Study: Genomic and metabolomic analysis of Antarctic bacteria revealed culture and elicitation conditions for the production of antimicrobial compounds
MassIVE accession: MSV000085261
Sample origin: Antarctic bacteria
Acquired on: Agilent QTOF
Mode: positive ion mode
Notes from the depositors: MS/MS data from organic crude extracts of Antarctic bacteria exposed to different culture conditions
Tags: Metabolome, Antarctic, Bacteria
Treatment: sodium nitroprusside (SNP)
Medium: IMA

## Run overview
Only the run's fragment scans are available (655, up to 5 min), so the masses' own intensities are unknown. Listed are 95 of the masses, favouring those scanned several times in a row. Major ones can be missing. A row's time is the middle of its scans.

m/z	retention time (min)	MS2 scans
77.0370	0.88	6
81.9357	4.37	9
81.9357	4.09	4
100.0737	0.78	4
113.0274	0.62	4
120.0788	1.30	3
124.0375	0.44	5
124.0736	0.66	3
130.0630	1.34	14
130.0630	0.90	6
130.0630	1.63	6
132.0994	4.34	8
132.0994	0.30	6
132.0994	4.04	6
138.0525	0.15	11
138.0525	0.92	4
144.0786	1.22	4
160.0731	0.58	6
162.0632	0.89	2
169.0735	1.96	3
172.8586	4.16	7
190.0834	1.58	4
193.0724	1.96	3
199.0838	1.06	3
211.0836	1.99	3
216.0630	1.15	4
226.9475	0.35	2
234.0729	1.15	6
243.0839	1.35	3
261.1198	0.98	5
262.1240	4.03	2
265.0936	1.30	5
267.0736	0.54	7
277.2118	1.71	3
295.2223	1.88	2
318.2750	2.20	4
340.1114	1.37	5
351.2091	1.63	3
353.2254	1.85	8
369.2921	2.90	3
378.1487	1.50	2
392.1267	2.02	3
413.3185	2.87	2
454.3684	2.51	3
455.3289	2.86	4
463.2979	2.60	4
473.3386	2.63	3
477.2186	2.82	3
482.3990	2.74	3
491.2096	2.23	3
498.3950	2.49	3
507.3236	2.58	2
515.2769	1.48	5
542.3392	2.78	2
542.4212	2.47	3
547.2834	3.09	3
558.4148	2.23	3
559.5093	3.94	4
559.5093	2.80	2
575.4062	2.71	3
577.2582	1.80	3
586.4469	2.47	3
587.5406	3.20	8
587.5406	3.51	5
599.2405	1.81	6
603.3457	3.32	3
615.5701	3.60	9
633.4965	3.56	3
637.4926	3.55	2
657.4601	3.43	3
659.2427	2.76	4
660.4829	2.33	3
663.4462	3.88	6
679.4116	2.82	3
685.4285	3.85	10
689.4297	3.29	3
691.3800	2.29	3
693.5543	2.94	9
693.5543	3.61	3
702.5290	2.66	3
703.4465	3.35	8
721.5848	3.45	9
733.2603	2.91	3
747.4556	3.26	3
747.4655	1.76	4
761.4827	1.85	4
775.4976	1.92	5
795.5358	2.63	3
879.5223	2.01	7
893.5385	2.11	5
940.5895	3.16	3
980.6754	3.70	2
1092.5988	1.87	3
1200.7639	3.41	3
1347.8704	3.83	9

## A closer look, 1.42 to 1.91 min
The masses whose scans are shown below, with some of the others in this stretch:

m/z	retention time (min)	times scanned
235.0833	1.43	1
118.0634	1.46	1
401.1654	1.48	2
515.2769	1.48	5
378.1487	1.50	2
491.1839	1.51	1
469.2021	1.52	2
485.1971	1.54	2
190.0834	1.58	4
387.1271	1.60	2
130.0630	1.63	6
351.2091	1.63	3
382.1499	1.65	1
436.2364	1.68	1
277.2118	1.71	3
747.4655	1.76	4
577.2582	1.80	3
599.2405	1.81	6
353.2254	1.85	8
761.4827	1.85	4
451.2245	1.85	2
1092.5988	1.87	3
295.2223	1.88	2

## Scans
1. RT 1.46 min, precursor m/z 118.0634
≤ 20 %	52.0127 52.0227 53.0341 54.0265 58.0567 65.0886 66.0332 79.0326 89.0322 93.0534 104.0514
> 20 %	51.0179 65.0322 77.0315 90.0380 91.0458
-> Ion formula probably C8H8N+. A better scan would help confirm this. Some main peaks are unassigned, so the spectrum may be mixed.

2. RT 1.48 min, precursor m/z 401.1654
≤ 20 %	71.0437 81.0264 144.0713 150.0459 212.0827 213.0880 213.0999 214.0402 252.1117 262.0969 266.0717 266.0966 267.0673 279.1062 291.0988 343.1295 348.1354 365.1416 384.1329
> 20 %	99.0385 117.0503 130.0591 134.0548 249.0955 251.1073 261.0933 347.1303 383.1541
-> Precursor loses H2O to 383.1541.

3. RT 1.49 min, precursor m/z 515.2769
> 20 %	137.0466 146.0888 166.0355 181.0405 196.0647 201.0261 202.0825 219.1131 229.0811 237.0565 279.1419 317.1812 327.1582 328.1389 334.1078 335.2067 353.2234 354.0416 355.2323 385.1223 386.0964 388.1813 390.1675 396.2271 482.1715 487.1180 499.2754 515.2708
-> Precursor loses C6H10O5 to 353.2234.

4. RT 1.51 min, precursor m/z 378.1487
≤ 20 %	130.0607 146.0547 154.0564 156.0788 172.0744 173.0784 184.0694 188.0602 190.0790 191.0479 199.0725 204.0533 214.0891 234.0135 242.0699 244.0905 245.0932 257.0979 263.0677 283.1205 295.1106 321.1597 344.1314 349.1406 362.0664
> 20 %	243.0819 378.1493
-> Tentative formulas, best first: C18H24N3O4S+ 0.12.

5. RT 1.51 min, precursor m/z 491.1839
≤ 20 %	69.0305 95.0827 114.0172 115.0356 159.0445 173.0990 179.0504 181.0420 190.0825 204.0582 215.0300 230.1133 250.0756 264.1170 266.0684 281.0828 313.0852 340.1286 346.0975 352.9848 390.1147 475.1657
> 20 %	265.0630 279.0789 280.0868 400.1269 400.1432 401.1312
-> Low-mass fragments fit 114.0172 C4H4NO3+. Tentative formulas, best first: C18H32N2NaO12+ 0.09.

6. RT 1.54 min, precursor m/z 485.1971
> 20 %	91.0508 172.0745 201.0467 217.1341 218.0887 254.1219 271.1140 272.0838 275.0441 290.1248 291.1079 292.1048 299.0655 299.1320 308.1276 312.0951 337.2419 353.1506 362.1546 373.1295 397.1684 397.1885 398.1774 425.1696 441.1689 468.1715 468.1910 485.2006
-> Precursor loses NH3 to 468.1715.

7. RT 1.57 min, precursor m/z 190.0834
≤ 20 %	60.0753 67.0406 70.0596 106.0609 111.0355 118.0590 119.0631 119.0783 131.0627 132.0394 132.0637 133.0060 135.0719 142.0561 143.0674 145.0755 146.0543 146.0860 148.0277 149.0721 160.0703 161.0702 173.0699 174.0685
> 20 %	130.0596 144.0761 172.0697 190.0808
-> Tentative formulas, best first: C6H12N3O4+ 0.67. If right, neutral C6H11N3O4, [M+H]+. If C6H12N3O4+: assigned product ions: 172.0697 C6H10N3O3+, 160.0703 C5H10N3O3+, 146.0543 C4H8N3O3+, 144.0761 C5H10N3O2+, 130.0596 C4H8N3O2+.

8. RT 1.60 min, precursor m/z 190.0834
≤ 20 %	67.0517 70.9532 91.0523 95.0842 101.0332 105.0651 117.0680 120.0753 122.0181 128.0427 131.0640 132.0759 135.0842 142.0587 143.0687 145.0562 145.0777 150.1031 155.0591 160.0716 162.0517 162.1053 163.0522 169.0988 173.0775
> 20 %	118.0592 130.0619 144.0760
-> Precursor loses C2H4O2 to 130.0619. Tentative formulas, best first: C6H12N3O4+ 0.26.

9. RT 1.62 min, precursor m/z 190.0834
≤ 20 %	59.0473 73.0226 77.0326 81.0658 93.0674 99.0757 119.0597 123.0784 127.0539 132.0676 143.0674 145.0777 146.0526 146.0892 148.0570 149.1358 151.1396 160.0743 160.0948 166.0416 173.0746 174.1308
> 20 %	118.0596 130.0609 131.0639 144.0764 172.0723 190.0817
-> Precursor loses H2O to 172.0723, CH2O to 160.0743. Tentative formulas, best first: C6H12N3O4+ 0.58. If right, neutral C6H11N3O4, [M+H]+. If C6H12N3O4+: fragment formulas: 172.0723 C6H10N3O3+, 144.0764 C5H10N3O2+, 130.0609 C4H8N3O2+, 118.0596 C3H8N3O2+.

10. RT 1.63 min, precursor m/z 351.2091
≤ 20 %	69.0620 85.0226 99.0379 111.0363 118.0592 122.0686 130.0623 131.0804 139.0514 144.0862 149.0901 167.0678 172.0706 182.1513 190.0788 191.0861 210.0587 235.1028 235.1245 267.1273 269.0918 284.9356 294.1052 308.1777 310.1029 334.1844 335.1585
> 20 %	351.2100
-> Precursor loses NH3 to 334.1844. Low-mass fragments fit 149.0901 C5H13N2O3+.

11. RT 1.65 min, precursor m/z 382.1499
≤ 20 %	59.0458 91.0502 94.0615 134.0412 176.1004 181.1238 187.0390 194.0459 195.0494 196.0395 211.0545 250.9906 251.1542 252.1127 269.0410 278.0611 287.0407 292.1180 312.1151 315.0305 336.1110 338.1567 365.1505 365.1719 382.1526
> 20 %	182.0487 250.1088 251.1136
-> Ion formula probably C16H24N5O4S+. (p = 0.73).
Possible structures for C16H23N5O4S [M+H]+ (probability):
- CSc1nc(NCC=C(C)C)c2ncn(C3OC(CO)C(O)C3O)c2n1, p=0.23
- C=C(C)CCNc1nc(SC)nc2c1ncn2C1OC(CO)C(O)C1O, p=0.14
- CSc1nc(NC=CC(C)C)c2ncn(C3OC(CO)C(O)C3O)c2n1, p=0.03
- not listed, p=0.60

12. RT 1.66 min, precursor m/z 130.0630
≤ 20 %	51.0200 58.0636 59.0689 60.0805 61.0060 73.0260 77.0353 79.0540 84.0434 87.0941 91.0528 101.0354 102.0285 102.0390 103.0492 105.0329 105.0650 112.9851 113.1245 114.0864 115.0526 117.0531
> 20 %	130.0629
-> Not annotated.

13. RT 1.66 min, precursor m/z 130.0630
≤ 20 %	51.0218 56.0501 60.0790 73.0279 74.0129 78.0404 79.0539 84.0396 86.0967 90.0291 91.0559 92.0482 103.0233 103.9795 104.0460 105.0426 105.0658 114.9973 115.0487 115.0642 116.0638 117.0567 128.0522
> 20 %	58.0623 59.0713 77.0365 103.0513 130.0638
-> Precursor loses HCN to 103.0513. Low-mass fragments fit 73.0279 C3H5O2+, 56.0501 C3H6N+.

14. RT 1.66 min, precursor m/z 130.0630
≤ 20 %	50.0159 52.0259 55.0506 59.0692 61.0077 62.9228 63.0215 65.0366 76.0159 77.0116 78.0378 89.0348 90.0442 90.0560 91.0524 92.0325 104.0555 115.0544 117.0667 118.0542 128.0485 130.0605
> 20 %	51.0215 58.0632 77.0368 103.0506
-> No confident match or formula.

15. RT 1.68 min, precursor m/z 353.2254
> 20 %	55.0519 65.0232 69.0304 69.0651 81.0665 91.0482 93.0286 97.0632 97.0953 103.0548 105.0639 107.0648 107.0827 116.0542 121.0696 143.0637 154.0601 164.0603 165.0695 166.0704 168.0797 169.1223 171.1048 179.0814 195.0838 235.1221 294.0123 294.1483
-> Low-mass fragments fit 105.0639 C3H9N2O2+.

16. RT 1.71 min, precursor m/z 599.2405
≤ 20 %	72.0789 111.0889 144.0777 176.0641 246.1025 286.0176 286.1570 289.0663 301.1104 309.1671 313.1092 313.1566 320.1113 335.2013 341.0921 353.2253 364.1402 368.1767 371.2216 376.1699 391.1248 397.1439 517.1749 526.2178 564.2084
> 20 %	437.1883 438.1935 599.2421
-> Precursor loses C6H10O5 to 437.1883. Low-mass fragments fit 72.0789 C4H10N+.

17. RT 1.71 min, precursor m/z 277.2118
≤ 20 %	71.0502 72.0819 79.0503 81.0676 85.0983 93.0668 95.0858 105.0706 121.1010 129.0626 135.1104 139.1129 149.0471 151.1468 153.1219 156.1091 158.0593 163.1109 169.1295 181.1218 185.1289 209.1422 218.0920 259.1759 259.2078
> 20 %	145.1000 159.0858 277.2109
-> Low-mass fragments fit 95.0858 C7H11+, 72.0819 C4H10N+, 71.0502 C4H7O+.

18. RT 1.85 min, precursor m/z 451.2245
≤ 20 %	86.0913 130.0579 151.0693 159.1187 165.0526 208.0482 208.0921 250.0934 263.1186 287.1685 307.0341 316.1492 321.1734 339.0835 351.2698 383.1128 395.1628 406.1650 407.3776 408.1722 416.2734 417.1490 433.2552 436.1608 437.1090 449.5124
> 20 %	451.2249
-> Ion formula probably C22H36NaO8+. This ion alone may not settle the call.

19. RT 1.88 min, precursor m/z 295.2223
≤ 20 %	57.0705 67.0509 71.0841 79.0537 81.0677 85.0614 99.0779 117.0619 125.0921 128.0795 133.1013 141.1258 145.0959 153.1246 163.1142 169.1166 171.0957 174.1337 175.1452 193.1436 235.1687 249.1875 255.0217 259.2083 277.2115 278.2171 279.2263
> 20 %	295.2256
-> Composition C18H31O3+; not identified further. A better scan would help confirm this.

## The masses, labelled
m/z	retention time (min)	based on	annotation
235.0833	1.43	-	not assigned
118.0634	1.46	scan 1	tentatively C8H8N+ (the spectrum may be mixed)
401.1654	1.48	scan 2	not assigned
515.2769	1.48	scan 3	not assigned
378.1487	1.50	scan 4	not assigned
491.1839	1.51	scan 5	not assigned
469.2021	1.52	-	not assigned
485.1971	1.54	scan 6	not assigned
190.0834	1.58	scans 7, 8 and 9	not assigned
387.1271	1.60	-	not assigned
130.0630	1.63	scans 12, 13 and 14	not assigned
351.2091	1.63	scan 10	not assigned
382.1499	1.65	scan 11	tentatively C16H24N5O4S+
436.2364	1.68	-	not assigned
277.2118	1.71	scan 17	not assigned
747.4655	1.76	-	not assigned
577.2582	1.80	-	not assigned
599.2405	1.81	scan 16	not assigned
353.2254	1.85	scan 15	not assigned
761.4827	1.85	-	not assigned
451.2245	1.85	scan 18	tentatively C22H36NaO8+
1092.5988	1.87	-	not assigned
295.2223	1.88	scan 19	probably C18H31O3+